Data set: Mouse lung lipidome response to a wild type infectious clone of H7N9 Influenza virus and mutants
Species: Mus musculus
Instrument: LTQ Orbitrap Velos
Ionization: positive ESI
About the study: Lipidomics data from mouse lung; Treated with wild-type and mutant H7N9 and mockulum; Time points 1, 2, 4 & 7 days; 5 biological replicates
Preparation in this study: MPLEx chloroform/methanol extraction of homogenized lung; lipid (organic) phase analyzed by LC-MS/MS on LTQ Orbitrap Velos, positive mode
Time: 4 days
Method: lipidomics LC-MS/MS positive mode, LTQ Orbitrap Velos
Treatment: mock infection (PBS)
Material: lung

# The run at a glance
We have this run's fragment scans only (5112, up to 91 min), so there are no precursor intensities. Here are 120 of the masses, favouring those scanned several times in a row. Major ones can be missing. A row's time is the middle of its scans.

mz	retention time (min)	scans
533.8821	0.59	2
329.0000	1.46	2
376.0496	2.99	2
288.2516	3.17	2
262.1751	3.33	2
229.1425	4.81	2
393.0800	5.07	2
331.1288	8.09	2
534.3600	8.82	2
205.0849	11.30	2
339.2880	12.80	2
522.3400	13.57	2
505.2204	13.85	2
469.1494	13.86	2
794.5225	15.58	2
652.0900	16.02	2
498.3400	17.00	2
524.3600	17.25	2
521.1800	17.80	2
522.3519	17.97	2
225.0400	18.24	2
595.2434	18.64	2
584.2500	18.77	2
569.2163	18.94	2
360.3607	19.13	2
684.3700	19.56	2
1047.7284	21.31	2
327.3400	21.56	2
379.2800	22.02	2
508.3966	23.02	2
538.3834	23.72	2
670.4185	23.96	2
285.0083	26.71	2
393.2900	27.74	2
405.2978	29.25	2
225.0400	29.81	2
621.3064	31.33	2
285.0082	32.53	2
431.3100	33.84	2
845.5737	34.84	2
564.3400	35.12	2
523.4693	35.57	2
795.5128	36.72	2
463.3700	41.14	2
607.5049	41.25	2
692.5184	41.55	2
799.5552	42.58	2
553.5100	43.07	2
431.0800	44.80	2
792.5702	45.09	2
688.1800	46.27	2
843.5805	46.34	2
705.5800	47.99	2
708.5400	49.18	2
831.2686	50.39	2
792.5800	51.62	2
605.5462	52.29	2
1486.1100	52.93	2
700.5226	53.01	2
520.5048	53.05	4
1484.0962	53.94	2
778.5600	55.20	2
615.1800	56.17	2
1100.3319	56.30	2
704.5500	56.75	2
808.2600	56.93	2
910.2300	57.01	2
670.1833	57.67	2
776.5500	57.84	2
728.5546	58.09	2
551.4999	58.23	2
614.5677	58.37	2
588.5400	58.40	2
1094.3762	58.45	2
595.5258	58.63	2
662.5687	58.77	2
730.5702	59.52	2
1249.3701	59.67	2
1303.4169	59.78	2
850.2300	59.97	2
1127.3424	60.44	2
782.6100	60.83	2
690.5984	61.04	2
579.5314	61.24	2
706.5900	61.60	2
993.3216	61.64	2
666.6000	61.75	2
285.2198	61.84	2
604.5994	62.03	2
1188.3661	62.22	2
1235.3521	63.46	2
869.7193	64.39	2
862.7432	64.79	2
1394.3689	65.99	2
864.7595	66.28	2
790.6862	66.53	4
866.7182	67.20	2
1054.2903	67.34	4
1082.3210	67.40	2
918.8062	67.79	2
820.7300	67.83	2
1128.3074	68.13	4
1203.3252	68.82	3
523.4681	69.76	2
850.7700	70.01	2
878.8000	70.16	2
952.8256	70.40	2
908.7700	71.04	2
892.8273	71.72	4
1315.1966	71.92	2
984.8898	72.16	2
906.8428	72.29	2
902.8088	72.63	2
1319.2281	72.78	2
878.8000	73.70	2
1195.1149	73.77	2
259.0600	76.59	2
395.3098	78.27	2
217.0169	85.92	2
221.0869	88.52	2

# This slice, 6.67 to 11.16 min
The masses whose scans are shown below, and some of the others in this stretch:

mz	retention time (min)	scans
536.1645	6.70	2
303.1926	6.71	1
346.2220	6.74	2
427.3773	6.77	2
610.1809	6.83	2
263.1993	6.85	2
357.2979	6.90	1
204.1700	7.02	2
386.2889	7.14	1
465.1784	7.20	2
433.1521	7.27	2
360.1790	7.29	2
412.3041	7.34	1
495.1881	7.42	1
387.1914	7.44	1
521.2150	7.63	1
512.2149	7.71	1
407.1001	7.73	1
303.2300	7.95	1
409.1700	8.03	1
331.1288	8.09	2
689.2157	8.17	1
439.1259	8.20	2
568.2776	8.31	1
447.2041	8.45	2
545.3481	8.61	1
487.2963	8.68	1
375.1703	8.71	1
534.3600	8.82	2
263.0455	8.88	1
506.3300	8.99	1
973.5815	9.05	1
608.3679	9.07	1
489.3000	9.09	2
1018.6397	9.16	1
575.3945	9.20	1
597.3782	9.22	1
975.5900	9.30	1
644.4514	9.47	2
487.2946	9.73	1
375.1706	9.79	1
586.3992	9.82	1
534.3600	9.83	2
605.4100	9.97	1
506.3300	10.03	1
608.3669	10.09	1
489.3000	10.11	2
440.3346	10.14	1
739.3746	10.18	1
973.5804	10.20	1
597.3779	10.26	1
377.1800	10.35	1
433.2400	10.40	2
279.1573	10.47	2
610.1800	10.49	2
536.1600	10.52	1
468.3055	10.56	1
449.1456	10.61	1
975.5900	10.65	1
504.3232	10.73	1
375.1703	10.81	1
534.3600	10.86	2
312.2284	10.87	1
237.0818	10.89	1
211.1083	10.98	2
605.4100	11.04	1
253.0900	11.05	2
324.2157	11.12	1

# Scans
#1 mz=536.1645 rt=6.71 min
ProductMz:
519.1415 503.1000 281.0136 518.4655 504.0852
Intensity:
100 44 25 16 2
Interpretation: Reads as siloxane background ion. A better scan would help confirm this.

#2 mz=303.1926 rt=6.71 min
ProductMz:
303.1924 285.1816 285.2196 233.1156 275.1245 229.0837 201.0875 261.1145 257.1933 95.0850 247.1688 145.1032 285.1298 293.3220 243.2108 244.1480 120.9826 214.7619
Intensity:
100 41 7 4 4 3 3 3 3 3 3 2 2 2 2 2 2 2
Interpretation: Neutral losses: H2O to 285.1816. By mass alone: 95.0850 C7H11+.

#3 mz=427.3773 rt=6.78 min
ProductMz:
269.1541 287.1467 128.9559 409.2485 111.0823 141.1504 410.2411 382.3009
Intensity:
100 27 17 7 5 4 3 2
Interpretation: Composition C26H51O4+; not identified further. A better scan would help confirm this. Some main peaks are unassigned, so the spectrum may be mixed.

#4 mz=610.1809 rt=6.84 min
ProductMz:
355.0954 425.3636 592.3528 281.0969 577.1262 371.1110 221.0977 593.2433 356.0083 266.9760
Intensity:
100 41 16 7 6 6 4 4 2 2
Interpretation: Reads as siloxane background ion. A better scan would help confirm this.

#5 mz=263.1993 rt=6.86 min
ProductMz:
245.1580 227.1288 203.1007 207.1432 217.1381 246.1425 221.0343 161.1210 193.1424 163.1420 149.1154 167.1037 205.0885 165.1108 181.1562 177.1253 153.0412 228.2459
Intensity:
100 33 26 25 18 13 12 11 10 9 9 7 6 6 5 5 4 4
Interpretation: Composition C17H27O2+; not identified further. A better scan would help confirm this. Some main peaks are unassigned, so the spectrum may be mixed.

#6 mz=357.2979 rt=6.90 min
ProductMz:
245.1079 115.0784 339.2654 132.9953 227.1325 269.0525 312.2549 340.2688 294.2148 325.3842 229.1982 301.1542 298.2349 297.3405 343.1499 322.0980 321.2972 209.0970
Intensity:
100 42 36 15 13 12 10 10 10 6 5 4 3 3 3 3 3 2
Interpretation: Best ion formula, uncertain: C21H41O4+. A better scan would help confirm this. Some main peaks are unassigned, so the spectrum may be mixed.

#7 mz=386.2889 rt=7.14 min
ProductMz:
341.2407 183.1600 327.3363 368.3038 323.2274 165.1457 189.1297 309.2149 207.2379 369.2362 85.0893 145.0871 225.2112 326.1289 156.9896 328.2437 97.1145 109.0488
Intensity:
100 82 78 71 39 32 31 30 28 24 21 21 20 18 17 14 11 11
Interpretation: Best ion formula, uncertain: C21H40NO5+. A better scan would help confirm this. Some main peaks are unassigned, so the spectrum may be mixed.

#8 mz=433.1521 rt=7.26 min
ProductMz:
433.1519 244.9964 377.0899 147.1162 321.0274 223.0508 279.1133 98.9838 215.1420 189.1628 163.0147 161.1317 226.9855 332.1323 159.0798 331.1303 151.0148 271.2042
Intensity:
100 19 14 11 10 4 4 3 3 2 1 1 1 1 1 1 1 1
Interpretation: Neutral losses: C4H8 to 377.0899. By mass alone: 161.1317 C12H17+, 147.1162 C11H15+.

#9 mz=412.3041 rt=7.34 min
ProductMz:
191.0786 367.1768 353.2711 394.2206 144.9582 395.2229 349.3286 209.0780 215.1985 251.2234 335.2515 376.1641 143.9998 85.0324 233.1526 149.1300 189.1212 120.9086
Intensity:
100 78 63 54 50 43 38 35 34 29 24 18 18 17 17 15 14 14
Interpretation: Best ion formula, uncertain: C23H42NO5+. A better scan would help confirm this.

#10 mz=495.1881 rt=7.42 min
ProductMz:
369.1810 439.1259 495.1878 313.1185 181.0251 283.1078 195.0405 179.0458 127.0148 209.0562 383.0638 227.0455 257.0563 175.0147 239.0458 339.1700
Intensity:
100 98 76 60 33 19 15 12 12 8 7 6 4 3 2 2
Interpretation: Neutral losses: C4H8 to 439.1259. Ranked ion formulas (unconfirmed): C21H37O9P2+, score 0.57. The first would be C21H36O9P2 as [M+H]+. Under C21H37O9P2+: fragments: 439.1259 C17H29O9P2+, 383.0638 C13H21O9P2+, 369.1810 C19H30O5P+, 313.1185 C15H22O5P+, 283.1078 C14H20O4P+, 257.0563 C11H14O5P+, 227.0455 C10H12O4P+, 209.0562 C7H14O5P+, 195.0405 C6H12O5P+, 181.0251 C5H10O5P+, 179.0458 C6H12O4P+, 127.0148 C2H8O4P+.

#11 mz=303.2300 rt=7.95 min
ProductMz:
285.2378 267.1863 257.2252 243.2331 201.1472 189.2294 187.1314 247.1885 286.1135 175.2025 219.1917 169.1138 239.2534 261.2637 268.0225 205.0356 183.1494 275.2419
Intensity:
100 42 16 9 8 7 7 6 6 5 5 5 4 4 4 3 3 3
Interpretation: Best ion formula, uncertain: C20H31O2+. Some main peaks are unassigned, so the spectrum may be mixed.

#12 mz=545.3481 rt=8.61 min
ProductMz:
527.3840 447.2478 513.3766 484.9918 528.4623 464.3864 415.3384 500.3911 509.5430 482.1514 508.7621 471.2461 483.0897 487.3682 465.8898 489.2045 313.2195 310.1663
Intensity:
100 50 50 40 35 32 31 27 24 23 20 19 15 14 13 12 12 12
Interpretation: Best ion formula, uncertain: C31H50N2O4P+. This ion alone may not settle the call. Some main peaks are unassigned, so the spectrum may be mixed.

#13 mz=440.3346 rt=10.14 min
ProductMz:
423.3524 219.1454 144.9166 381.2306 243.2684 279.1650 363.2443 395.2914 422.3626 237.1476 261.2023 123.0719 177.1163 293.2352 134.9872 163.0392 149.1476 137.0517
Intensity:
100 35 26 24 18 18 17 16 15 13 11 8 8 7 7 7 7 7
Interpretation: Best ion formula, uncertain: C25H46NO5+. A better scan would help confirm this.

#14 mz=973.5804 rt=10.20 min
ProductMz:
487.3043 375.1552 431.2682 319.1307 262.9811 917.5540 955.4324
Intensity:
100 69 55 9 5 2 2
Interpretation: Best ion formula, uncertain: C58H87O8P2+. This ion alone may not settle the call.

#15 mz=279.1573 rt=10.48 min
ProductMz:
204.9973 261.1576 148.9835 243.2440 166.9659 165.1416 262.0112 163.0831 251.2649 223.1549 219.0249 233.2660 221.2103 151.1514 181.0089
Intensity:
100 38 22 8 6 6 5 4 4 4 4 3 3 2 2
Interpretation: Composition C16H23O4+; not identified further. A better scan would help confirm this. Some main peaks are unassigned, so the spectrum may be mixed.

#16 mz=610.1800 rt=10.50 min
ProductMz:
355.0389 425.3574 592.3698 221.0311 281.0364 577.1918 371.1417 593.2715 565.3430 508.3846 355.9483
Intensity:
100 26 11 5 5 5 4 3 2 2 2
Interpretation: Reads as siloxane background ion. A better scan would help confirm this.

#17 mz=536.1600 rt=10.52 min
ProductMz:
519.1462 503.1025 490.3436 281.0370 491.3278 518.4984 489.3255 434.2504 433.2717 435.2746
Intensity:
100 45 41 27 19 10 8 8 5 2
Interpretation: Reads as siloxane background ion. A better scan would help confirm this.

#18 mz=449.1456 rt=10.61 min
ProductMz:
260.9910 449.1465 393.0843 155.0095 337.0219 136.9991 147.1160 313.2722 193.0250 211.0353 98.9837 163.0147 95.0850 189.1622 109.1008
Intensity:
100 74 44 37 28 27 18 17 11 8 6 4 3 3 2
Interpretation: Neutral losses: C4H8 to 393.0843. By mass alone: 147.1160 C11H15+. Ranked ion formulas (unconfirmed): C19H31O8P2+, score 0.16.

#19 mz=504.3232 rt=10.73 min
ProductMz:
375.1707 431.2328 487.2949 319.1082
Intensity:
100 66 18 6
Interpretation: Best ion formula, uncertain: C29H47NO4P+.
Candidates for C29H43O4P [M+NH4]+, with the chance of each: CC(C)(C)c1cc2c(c(C(C)(C)C)c1)OP(=O)(O)Oc1c(cc(C(C)(C)C)cc1C(C)(C)C)C2 0.39 | other 0.61
Fragment ions: 487.2949 C29H44O4P+ | 431.2328 C25H36O4P+ | 375.1707 C21H28O4P+ | 319.1082 C17H20O4P+

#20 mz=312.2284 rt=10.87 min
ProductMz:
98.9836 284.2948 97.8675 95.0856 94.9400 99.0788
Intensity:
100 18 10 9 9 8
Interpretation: Ion C14H35NO4P+, likely [M+NH4]+ of C14H31O4P; structure open. Class: Organic phosphoric acids and derivatives. A better scan would help confirm this.
Fragment ions: 98.9836 H4O4P+ | 95.0856 C7H11+

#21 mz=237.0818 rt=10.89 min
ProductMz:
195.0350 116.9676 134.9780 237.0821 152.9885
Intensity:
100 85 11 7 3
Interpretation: Reads as inorganic or metal-containing ion.

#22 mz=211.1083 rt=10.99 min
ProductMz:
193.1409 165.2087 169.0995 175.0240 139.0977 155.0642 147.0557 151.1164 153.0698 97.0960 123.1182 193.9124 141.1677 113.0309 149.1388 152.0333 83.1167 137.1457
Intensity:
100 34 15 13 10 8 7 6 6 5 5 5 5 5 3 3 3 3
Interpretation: Best ion formula, uncertain: C8H20O4P+. A better scan would help confirm this. Some main peaks are unassigned, so the spectrum may be mixed.

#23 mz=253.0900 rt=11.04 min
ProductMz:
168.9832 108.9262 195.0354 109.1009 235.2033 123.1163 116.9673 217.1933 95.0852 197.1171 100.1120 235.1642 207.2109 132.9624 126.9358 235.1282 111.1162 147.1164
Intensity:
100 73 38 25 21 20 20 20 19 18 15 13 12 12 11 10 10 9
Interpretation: By mass alone: 147.1164 C11H15+, 123.1163 C9H15+, 111.1162 C8H15+, 109.1009 C8H13+, 95.0852 C7H11+.

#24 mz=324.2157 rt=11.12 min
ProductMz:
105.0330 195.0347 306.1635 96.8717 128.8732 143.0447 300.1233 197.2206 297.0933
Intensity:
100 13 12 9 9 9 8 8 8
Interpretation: Best ion formula, uncertain: C18H30NO4+.
Fragment ions: 105.0330 C7H5O+

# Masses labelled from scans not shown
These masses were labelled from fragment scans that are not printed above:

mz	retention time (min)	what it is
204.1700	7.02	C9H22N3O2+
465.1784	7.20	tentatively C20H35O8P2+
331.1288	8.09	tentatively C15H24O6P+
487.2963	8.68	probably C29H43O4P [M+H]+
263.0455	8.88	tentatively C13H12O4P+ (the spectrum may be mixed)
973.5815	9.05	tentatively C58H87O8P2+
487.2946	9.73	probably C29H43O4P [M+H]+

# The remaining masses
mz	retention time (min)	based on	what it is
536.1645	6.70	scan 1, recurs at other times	probably a siloxane background ion (perhaps background, or a peak's tail)
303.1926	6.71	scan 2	not assigned
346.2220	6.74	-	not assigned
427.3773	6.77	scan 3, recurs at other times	probably C26H51O4+ (the spectrum may be mixed) (perhaps background, or a peak's tail)
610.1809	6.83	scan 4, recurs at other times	probably a siloxane background ion (perhaps background, or a peak's tail)
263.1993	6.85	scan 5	probably C17H27O2+ (the spectrum may be mixed)
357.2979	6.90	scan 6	tentatively C21H41O4+ (the spectrum may be mixed)
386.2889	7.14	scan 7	tentatively C21H40NO5+ (the spectrum may be mixed)
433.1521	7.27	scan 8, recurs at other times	not assigned (perhaps background, or a peak's tail)
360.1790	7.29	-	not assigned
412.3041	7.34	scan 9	tentatively C23H42NO5+
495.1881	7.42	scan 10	not assigned
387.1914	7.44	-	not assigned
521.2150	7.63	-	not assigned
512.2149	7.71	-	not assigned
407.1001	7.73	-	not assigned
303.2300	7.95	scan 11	tentatively C20H31O2+ (the spectrum may be mixed)
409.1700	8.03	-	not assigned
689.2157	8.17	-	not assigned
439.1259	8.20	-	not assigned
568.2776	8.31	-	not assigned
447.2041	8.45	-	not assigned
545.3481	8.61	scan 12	tentatively C31H50N2O4P+ (the spectrum may be mixed)
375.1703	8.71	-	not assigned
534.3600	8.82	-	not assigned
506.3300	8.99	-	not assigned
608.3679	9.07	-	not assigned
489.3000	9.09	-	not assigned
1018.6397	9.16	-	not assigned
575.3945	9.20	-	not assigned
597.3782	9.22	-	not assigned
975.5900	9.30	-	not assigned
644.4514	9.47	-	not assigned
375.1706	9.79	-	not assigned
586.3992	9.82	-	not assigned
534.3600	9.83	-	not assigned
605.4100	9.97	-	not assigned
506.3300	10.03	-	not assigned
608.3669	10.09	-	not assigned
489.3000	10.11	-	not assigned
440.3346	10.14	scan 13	tentatively C25H46NO5+
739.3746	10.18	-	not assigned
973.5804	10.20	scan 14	tentatively C58H87O8P2+
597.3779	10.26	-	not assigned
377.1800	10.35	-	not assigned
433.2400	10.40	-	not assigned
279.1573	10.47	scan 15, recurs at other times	probably C16H23O4+ (the spectrum may be mixed) (perhaps background, or a peak's tail)
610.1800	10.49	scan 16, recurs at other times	probably a siloxane background ion (perhaps background, or a peak's tail)
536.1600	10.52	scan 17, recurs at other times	probably a siloxane background ion (perhaps background, or a peak's tail)
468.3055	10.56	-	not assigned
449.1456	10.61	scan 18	not assigned
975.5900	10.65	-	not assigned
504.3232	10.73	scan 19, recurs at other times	tentatively C29H47NO4P+ (perhaps background, or a peak's tail)
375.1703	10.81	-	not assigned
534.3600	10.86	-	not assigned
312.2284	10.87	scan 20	probably C14H31O4P [M+NH4]+
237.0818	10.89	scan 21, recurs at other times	probably an inorganic or metal-containing ion (perhaps background, or a peak's tail)
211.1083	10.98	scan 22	tentatively C8H20O4P+ (the spectrum may be mixed)
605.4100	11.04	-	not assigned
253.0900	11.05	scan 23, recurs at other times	not assigned (perhaps background, or a peak's tail)
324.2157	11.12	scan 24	tentatively C18H30NO4+